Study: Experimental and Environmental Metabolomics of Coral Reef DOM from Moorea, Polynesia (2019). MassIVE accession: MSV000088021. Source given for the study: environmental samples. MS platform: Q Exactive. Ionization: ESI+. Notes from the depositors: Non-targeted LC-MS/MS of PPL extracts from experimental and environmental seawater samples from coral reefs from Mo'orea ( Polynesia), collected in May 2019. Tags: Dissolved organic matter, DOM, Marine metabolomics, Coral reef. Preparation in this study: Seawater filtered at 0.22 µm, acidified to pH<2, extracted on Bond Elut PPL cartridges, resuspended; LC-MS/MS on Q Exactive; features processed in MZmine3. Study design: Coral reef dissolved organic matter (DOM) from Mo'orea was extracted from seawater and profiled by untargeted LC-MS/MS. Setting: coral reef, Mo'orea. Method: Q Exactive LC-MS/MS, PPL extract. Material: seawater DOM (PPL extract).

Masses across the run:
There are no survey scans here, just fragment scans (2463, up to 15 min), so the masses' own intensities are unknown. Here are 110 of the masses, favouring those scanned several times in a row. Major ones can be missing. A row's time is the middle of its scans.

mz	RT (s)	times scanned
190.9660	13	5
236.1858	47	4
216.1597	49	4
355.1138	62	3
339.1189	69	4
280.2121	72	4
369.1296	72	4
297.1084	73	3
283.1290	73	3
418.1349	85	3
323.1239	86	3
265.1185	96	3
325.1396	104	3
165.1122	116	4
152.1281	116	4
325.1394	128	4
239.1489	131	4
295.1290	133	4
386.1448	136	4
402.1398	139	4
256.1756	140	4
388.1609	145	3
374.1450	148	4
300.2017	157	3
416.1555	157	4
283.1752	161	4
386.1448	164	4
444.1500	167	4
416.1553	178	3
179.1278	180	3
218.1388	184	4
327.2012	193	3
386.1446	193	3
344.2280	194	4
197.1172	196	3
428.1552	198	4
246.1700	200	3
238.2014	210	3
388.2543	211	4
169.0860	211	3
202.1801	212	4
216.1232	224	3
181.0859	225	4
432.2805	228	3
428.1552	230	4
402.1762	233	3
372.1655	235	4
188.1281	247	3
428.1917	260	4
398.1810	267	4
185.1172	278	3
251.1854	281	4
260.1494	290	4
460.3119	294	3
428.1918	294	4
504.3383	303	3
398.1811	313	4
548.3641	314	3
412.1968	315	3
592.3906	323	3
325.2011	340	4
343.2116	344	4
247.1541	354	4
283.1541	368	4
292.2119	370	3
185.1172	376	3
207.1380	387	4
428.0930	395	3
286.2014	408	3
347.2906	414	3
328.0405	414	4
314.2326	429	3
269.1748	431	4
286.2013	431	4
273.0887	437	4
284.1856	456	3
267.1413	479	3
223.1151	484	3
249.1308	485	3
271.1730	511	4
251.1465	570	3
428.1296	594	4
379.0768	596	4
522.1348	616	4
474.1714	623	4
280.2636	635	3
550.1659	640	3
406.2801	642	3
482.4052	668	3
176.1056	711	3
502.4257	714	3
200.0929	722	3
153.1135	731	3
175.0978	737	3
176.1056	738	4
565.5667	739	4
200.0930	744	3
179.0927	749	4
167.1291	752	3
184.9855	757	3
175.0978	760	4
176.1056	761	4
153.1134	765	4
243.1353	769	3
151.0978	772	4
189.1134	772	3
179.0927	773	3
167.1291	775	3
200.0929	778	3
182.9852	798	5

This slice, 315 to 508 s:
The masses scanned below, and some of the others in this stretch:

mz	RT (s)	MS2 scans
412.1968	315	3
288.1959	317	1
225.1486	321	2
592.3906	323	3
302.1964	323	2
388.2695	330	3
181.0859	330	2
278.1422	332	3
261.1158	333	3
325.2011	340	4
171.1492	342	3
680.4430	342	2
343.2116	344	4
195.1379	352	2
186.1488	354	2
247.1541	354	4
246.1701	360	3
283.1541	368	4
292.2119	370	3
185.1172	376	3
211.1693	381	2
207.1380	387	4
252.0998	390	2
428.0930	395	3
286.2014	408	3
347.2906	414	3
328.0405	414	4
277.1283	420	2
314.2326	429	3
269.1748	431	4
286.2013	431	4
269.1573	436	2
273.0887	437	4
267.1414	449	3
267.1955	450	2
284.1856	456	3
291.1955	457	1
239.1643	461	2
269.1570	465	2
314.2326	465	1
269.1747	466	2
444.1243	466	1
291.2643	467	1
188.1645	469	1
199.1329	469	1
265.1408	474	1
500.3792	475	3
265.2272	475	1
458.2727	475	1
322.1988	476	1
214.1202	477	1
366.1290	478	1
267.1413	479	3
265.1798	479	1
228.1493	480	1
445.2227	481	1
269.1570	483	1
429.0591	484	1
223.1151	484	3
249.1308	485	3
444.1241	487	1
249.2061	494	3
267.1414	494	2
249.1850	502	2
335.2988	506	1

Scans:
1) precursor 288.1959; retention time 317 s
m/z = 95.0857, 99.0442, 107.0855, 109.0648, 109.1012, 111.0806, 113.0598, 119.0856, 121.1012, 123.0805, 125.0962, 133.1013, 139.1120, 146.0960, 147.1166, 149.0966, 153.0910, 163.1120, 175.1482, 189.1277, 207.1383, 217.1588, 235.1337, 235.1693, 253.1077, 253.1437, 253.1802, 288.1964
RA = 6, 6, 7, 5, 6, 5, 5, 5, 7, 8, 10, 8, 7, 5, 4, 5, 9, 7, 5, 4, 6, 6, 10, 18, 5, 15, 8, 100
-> Ion formula probably C18H26NO2+.
Assigned peaks:
  95.0857 C7H11+
  99.0442 C5H7O2+
  107.0855 C8H11+
  109.0648 C7H9O+
  109.1012 C8H13+
  111.0806 C7H11O+
  113.0598 C6H9O2+
  119.0856 C9H11+
  123.0805 C8H11O+
  125.0962 C8H13O+
  133.1013 C10H13+
  139.1120 C9H15O+
  146.0960 C10H12N+
  147.1166 C11H15+
  149.0966 C10H13O+
  153.0910 C9H13O2+
  163.1120 C11H15O+
  175.1482 C13H19+
  189.1277 C13H17O+
  207.1383 C13H19O2+
  217.1588 C15H21O+
  235.1693 C15H23O2+
  288.1964 precursor

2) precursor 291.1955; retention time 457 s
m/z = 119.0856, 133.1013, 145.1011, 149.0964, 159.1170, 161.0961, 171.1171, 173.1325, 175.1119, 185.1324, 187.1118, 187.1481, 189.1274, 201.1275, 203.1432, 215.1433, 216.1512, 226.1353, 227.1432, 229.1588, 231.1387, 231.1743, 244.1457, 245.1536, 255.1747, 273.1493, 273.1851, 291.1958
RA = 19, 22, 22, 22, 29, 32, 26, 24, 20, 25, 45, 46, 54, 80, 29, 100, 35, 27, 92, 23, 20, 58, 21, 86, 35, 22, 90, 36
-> The ion is C18H27O3+.
Assigned peaks:
  119.0856 C9H11+
  133.1013 C10H13+
  145.1011 C11H13+
  149.0964 C10H13O+
  159.1170 C12H15+
  161.0961 C11H13O+
  171.1171 C13H15+
  173.1325 C13H17+
  175.1119 C12H15O+
  185.1324 C14H17+
  187.1118 C13H15O+
  187.1481 C14H19+
  189.1274 C13H17O+
  201.1275 C14H17O+
  203.1432 C14H19O+
  215.1433 C15H19O+
  216.1512 C15H20O+•
  226.1353 C16H18O+•
  227.1432 C16H19O+
  229.1588 C16H21O+
  231.1387 C15H19O2+
  231.1743 C16H23O+
  244.1457 C16H20O2+•
  245.1536 C16H21O2+
  255.1747 C18H23O+
  273.1851 C18H25O2+
  291.1958 precursor

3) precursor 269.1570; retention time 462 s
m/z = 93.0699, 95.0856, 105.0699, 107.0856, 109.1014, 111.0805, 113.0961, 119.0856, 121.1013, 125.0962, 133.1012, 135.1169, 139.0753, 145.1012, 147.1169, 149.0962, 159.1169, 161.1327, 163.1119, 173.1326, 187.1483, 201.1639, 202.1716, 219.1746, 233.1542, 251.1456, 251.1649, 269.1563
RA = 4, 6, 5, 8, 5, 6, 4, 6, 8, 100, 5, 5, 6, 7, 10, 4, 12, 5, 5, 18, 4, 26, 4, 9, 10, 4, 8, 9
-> Ion C15H25O2S+, likely [M+H]+ of C15H24O2S; structure open.
Assigned peaks:
  93.0699 C7H9+
  95.0856 C7H11+
  105.0699 C8H9+
  107.0856 C8H11+
  109.1014 C8H13+
  111.0805 C7H11O+
  113.0961 C7H13O+
  119.0856 C9H11+
  125.0962 C8H13O+
  133.1012 C10H13+
  135.1169 C10H15+
  139.0753 C8H11O2+
  145.1012 C11H13+
  147.1169 C11H15+
  149.0962 C10H13O+
  159.1169 C12H15+
  161.1327 C12H17+
  163.1119 C11H15O+
  173.1326 C13H17+
  187.1483 C14H19+
  201.1639 C15H21+
  219.1746 C15H23O+
  233.1542 C15H21O2+
  269.1563 precursor

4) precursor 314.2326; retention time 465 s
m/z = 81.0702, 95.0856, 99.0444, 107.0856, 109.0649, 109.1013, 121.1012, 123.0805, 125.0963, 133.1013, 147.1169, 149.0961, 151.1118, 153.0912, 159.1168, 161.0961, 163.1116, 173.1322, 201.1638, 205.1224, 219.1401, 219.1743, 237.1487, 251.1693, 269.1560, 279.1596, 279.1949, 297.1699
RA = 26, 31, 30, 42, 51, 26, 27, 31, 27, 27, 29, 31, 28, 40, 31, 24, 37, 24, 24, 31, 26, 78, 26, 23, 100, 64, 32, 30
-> Ion C17H32NO4+, likely [M+NH4]+ of C17H28O4; structure open.
Assigned peaks:
  81.0702 C6H9+
  95.0856 C7H11+
  99.0444 C5H7O2+
  107.0856 C8H11+
  109.0649 C7H9O+
  109.1013 C8H13+
  123.0805 C8H11O+
  125.0963 C8H13O+
  133.1013 C10H13+
  147.1169 C11H15+
  149.0961 C10H13O+
  151.1118 C10H15O+
  153.0912 C9H13O2+
  159.1168 C12H15+
  161.0961 C11H13O+
  163.1116 C11H15O+
  201.1638 C15H21+
  219.1743 C15H23O+
  237.1487 C14H21O3+
  279.1949 C17H27O3+

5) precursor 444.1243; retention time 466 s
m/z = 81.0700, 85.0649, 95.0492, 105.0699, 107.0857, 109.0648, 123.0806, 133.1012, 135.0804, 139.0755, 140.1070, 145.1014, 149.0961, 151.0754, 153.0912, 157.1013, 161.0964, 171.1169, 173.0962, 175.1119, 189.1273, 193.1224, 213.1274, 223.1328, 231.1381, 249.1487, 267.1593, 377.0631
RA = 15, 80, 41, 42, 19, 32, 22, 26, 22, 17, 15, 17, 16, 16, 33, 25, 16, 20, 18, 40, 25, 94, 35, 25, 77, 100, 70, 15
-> Low-mass fragments fit 171.1169 C13H15+, 157.1013 C12H13+, 153.0912 C9H13O2+, 151.0754 C9H11O2+, 149.0961 C10H13O+, 145.1014 C11H13+, 140.1070 C8H14NO+, 139.0755 C8H11O2+, 135.0804 C9H11O+, 133.1012 C10H13+, 123.0806 C8H11O+, 109.0648 C7H9O+, 107.0857 C8H11+, 105.0699 C8H9+, 95.0492 C6H7O+, 85.0649 C5H9O+, 81.0700 C6H9+. Ranked ion formulas (unconfirmed): C17H22N3O11+, score 0.39. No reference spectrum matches.

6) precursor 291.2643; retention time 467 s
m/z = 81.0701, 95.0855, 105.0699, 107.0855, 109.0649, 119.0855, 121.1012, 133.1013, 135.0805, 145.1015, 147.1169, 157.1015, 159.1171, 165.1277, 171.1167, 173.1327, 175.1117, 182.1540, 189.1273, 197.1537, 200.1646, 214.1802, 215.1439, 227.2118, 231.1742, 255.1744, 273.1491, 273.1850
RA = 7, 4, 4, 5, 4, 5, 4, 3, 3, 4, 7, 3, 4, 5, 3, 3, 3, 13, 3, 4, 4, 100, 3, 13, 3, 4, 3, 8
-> Low-mass fragments fit 81.0701 C6H9+. Ranked ion formulas (unconfirmed): C15H35N2O3+, score 0.17. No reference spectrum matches.

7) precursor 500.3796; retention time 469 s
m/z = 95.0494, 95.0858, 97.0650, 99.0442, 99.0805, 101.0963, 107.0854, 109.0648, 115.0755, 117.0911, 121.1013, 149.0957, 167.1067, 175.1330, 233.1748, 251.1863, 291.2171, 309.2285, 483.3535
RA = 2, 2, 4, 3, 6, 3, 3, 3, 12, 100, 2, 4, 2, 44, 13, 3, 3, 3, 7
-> Likely PPG (8), CC(O)COC(C)COC(C)COC(C)COC(C)COC(C)COC(C)COC(C)CO (C24H50O9, [M+NH4]+).
Candidates for C24H50O9 [M+NH4]+, with the chance of each:
  PPG (8), CC(O)COC(C)COC(C)COC(C)COC(C)COC(C)COC(C)COC(C)CO 75%
  OCCCOCCCOCCCOCCCOCCCOCCCOCCCOCCCO 5%
  CC(O)COC(C)COC(C)COC(C)COCC(C)OCC(C)OCC(C)OCC(C)O 4%
  not listed 16%
Assigned peaks:
  99.0805 C6H11O+
  115.0755 C6H11O2+
  117.0911 C6H13O2+
  175.1330 C9H19O3+
  233.1748 C12H25O4+
  483.3535 C24H51O9+

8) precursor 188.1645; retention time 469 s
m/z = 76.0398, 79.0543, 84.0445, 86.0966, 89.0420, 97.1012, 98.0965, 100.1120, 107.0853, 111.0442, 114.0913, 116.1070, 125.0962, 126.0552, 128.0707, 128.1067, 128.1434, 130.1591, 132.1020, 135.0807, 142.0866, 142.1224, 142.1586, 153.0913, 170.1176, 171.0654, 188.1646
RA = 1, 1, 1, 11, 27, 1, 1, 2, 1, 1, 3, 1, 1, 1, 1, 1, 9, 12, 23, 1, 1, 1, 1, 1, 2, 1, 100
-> The ion is C10H22NO2+.
Assigned peaks:
  76.0398 C2H6NO2+
  86.0966 C5H12N+
  100.1120 C6H14N+
  114.0913 C6H12NO+
  125.0962 C8H13O+
  128.1434 C8H18N+
  130.1591 C8H20N+
  132.1020 C6H14NO2+
  142.1586 C9H20N+
  188.1646 precursor

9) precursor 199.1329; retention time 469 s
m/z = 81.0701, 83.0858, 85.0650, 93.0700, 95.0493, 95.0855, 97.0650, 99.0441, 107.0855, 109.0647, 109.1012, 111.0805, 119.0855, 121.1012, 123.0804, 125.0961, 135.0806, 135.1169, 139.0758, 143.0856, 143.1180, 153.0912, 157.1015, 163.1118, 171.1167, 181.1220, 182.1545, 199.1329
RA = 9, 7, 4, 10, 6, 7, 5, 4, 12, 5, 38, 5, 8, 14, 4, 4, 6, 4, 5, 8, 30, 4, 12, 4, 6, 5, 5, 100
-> Ion C11H19O3+, likely [M+H]+ of C11H18O3; structure open.
Assigned peaks:
  81.0701 C6H9+
  83.0858 C6H11+
  85.0650 C5H9O+
  93.0700 C7H9+
  95.0493 C6H7O+
  95.0855 C7H11+
  97.0650 C6H9O+
  99.0441 C5H7O2+
  107.0855 C8H11+
  109.0647 C7H9O+
  109.1012 C8H13+
  111.0805 C7H11O+
  119.0855 C9H11+
  123.0804 C8H11O+
  125.0961 C8H13O+
  135.0806 C9H11O+
  135.1169 C10H15+
  139.0758 C8H11O2+
  153.0912 C9H13O2+
  163.1118 C11H15O+
  181.1220 C11H17O2+
  199.1329 precursor

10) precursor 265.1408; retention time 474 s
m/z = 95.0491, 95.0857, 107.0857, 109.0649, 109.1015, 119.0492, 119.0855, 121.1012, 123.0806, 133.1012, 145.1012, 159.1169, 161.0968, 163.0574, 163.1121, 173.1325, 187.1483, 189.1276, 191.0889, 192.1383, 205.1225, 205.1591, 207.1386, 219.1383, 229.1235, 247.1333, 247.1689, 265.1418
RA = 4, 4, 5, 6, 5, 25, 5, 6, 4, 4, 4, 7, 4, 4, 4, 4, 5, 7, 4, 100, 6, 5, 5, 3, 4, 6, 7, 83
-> Ion formula probably C13H22NaO4+.

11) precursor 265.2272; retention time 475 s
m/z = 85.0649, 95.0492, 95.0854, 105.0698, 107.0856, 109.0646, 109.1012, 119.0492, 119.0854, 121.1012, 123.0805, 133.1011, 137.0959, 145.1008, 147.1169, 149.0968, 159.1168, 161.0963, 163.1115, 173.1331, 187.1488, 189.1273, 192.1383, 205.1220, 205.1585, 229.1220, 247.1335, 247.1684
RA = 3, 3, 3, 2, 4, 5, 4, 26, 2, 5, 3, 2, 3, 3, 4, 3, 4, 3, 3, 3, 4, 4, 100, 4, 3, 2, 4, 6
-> Ion formula probably C16H29N2O+. This spectrum alone may not be enough to confirm it.
Assigned peaks:
  109.0646 C7H9O+
  109.1012 C8H13+
  119.0492 C8H7O+
  192.1383 C12H18NO+

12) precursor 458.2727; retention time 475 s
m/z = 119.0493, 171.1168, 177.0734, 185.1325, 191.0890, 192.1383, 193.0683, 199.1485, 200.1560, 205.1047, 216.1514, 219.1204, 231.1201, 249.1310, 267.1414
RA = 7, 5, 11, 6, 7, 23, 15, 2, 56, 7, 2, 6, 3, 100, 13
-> Ion formula probably C27H40NO3S+.
Assigned peaks:
  119.0493 C8H7O+
  171.1168 C13H15+
  177.0734 C11H13S+
  185.1325 C14H17+
  191.0890 C12H15S+
  192.1383 C12H18NO+
  193.0683 C11H13OS+
  200.1560 C15H20+•
  205.1047 C13H17S+
  219.1204 C14H19S+
  249.1310 C15H21OS+
  267.1414 C15H23O2S+

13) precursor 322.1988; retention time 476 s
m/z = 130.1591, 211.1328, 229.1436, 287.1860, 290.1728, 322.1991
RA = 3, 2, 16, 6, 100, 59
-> Ion formula probably C16H29NNaO4+.
Assigned peaks:
  229.1436 C12H21O4+
  290.1728 C15H25NNaO3+
  322.1991 precursor

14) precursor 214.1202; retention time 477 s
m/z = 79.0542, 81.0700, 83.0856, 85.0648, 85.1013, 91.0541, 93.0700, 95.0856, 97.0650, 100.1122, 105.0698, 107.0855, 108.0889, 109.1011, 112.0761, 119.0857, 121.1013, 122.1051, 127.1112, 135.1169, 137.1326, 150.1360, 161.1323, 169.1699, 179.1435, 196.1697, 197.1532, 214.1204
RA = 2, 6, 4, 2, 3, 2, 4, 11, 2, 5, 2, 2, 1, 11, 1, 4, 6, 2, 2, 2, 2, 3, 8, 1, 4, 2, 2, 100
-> Ion formula probably C12H17NNaO+. A better scan would help confirm this.
Assigned peaks:
  79.0542 C6H7+
  81.0700 C6H9+
  83.0856 C6H11+
  85.0648 C5H9O+
  85.1013 C6H13+
  91.0541 C7H7+
  93.0700 C7H9+
  95.0856 C7H11+
  97.0650 C6H9O+
  100.1122 C6H14N+
  105.0698 C8H9+
  107.0855 C8H11+
  109.1011 C8H13+
  112.0761 C6H10NO+
  119.0857 C9H11+
  127.1112 C8H15O+
  135.1169 C10H15+
  137.1326 C10H17+
  161.1323 C12H17+
  214.1204 precursor

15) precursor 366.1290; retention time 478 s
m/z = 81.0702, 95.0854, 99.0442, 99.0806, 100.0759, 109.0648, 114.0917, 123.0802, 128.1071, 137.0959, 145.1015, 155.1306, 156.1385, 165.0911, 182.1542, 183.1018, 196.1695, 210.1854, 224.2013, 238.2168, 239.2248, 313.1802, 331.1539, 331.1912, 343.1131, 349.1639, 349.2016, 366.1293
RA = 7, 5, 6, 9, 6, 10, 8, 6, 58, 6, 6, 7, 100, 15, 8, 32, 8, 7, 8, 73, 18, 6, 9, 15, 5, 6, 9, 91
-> Low-mass fragments fit 165.0911 C10H13O2+, 156.1385 C9H18NO+, 145.1015 C11H13+, 137.0959 C9H13O+, 128.1071 C7H14NO+, 123.0802 C8H11O+, 114.0917 C6H12NO+, 109.0648 C7H9O+, 100.0759 C5H10NO+, 99.0806 C6H11O+, 99.0442 C5H7O2+, 95.0854 C7H11+, 81.0702 C6H9+. Formula: undetermined. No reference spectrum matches.

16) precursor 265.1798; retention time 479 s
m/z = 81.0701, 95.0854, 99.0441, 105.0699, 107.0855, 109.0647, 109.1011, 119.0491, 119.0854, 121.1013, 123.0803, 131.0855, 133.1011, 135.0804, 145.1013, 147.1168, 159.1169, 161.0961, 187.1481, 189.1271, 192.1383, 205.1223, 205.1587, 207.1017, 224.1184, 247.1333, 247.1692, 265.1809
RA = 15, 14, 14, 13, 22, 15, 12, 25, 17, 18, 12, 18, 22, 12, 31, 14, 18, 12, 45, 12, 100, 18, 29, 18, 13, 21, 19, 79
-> The ion is C16H25O3+.
Assigned peaks:
  81.0701 C6H9+
  95.0854 C7H11+
  99.0441 C5H7O2+
  105.0699 C8H9+
  107.0855 C8H11+
  109.0647 C7H9O+
  109.1011 C8H13+
  119.0491 C8H7O+
  119.0854 C9H11+
  123.0803 C8H11O+
  131.0855 C10H11+
  133.1011 C10H13+
  135.0804 C9H11O+
  145.1013 C11H13+
  147.1168 C11H15+
  159.1169 C12H15+
  161.0961 C11H13O+
  187.1481 C14H19+
  189.1271 C13H17O+
  205.1223 C13H17O2+
  205.1587 C14H21O+
  207.1017 C12H15O3+
  247.1692 C16H23O2+
  265.1809 precursor

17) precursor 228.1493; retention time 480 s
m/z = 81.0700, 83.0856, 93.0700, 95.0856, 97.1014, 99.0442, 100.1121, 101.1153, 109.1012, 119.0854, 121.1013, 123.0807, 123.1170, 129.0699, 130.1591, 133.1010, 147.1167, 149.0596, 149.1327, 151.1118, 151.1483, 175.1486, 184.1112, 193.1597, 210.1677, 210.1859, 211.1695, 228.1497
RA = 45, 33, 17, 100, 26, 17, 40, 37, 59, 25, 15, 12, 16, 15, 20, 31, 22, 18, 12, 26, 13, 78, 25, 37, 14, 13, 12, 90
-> Ion formula probably C14H18N3+.
Assigned peaks:
  81.0700 C6H9+
  83.0856 C6H11+
  93.0700 C7H9+
  95.0856 C7H11+
  97.1014 C7H13+
  100.1121 C6H14N+
  109.1012 C8H13+
  119.0854 C9H11+
  123.1170 C9H15+
  129.0699 C10H9+
  133.1010 C10H13+
  147.1167 C11H15+
  228.1497 precursor

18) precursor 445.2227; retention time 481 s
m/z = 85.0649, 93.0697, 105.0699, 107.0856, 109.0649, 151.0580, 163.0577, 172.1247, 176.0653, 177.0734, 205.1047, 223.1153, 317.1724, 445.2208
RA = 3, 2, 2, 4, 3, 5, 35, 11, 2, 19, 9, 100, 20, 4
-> Ion formula probably C26H37O2S2+.
Assigned peaks:
  151.0580 C9H11S+
  163.0577 C10H11S+
  172.1247 C13H16+•
  177.0734 C11H13S+
  205.1047 C13H17S+
  223.1153 C13H19OS+
  445.2208 precursor

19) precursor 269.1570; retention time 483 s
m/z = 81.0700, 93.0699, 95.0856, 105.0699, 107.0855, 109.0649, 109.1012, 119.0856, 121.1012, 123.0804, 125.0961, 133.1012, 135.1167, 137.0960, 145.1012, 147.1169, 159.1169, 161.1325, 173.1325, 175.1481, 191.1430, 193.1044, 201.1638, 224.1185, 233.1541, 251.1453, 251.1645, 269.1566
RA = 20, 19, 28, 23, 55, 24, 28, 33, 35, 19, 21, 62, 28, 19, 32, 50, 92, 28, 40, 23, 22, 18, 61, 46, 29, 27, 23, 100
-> Ion formula probably C15H25O2S+.
Assigned peaks:
  81.0700 C6H9+
  93.0699 C7H9+
  95.0856 C7H11+
  105.0699 C8H9+
  107.0855 C8H11+
  109.0649 C7H9O+
  109.1012 C8H13+
  119.0856 C9H11+
  123.0804 C8H11O+
  125.0961 C8H13O+
  133.1012 C10H13+
  135.1167 C10H15+
  137.0960 C9H13O+
  145.1012 C11H13+
  147.1169 C11H15+
  159.1169 C12H15+
  161.1325 C12H17+
  173.1325 C13H17+
  175.1481 C13H19+
  191.1430 C13H19O+
  193.1044 C12H17S+
  201.1638 C15H21+
  233.1541 C15H21O2+
  269.1566 precursor

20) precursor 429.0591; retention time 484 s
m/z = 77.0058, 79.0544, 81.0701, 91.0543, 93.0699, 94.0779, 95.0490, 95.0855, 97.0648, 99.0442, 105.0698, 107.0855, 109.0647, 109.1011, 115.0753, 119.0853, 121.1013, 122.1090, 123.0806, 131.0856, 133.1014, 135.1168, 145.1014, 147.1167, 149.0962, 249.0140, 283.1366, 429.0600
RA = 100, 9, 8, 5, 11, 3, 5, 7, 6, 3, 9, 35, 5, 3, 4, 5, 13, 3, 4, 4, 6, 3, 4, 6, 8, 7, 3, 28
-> Low-mass fragments fit 149.0962 C10H13O+, 147.1167 C11H15+, 133.1014 C10H13+, 109.0647 C7H9O+, 107.0855 C8H11+, 105.0698 C8H9+, 97.0648 C6H9O+, 95.0855 C7H11+, 93.0699 C7H9+, 81.0701 C6H9+, 79.0544 C6H7+. Formula: undetermined. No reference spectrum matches.

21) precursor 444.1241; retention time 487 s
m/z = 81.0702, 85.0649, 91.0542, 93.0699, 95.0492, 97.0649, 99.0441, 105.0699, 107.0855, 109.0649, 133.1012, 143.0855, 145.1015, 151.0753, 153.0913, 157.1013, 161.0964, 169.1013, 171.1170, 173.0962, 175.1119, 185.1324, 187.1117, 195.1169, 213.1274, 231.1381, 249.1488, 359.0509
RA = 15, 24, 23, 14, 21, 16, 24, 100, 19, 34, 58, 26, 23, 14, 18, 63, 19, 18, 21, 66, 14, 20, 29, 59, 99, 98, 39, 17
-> Low-mass fragments fit 171.1170 C13H15+, 169.1013 C13H13+, 157.1013 C12H13+, 153.0913 C9H13O2+, 145.1015 C11H13+, 143.0855 C11H11+, 133.1012 C10H13+, 109.0649 C7H9O+, 107.0855 C8H11+, 105.0699 C8H9+, 99.0441 C5H7O2+, 97.0649 C6H9O+, 95.0492 C6H7O+, 93.0699 C7H9+, 91.0542 C7H7+, 85.0649 C5H9O+, 81.0702 C6H9+. Possible markers: 91.0542 (benzyl or tropylium). Ranked ion formulas (unconfirmed): C17H22N3O11+, score 0.15; C26H19FNO5+, score 0.12. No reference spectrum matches.

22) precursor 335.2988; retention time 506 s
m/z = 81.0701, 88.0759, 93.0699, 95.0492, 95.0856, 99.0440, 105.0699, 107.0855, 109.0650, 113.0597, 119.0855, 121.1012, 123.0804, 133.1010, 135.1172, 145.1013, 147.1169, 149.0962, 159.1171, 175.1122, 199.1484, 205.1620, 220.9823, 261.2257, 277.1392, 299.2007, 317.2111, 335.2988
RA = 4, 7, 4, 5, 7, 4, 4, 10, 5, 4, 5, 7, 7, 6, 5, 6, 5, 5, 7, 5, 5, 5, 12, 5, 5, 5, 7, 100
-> Ion formula probably C18H40NO4+. The selected precursor is its M+1 isotope peak.

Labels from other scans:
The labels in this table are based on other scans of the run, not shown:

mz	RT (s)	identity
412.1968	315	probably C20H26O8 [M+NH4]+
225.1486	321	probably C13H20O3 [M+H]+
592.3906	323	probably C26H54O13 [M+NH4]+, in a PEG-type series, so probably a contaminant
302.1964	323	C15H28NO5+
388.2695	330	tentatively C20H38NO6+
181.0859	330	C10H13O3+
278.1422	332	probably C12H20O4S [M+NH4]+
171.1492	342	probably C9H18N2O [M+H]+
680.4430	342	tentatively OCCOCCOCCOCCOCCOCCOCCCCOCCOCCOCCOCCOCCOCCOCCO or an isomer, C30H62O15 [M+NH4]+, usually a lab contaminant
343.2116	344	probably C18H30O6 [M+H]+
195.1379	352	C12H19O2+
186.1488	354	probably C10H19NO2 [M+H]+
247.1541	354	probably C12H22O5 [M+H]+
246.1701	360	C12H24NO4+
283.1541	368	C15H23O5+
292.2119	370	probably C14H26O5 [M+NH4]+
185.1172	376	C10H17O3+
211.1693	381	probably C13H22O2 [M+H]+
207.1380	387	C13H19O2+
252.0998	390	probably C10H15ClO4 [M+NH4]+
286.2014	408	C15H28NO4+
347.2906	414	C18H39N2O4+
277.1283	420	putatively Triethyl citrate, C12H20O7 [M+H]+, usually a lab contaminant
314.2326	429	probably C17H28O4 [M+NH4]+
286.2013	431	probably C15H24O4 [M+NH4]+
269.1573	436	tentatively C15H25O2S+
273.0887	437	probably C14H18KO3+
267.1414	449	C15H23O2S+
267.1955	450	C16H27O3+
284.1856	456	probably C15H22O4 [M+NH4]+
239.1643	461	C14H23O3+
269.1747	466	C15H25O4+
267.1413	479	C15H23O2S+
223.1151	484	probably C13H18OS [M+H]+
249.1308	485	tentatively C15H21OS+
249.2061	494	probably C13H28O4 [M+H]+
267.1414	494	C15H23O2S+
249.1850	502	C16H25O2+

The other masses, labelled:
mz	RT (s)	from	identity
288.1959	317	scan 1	tentatively C18H26NO2+
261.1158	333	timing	probably [M+H]+ of the molecule that gives 278.1422 (C12H20O4S)
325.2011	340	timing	probably [M+H-H2O]+ of the molecule that gives 343.2116 (C18H30O6)
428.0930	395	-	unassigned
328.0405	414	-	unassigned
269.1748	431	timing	probably [M+H]+ of the molecule that gives 286.2013 (C15H24O4)
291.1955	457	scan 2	C18H27O3+
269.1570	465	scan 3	probably C15H24O2S [M+H]+
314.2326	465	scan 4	probably C17H28O4 [M+NH4]+
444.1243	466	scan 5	unassigned
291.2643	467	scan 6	unassigned
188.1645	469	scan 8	C10H22NO2+
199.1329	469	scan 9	probably C11H18O3 [M+H]+
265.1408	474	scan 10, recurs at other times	tentatively C13H22NaO4+ (perhaps background, or a peak's tail)
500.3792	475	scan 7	likely PPG (8), C24H50O9 [M+NH4]+, usually a lab contaminant
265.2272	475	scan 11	tentatively C16H29N2O+
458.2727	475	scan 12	tentatively C27H40NO3S+
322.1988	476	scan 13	tentatively C16H29NNaO4+
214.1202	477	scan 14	tentatively C12H17NNaO+
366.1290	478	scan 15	unassigned
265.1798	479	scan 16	C16H25O3+
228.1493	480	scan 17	tentatively C14H18N3+
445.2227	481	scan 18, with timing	probably [2M+H]+ of the molecule that gives 223.1151 (C13H18OS)
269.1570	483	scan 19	tentatively C15H25O2S+
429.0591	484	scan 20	unassigned
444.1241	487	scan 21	unassigned
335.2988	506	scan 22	perhaps an isotope peak of C18H40NO4+

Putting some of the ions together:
- At 332 s, 2 masses probably come from one molecule, C12H20O4S: 278.1422 [M+NH4]+ and 261.1158 [M+H]+.
- At 344 s, 2 masses probably come from one molecule, C18H30O6: 343.2116 [M+H]+ and 325.2011 [M+H-H2O]+.
- At 431 s, 2 masses probably come from one molecule, C15H24O4: 286.2013 [M+NH4]+ and 269.1748 [M+H]+.
- At 484 s, 2 masses probably come from one molecule, C13H18OS: 223.1151 [M+H]+ and 445.2227 [2M+H]+.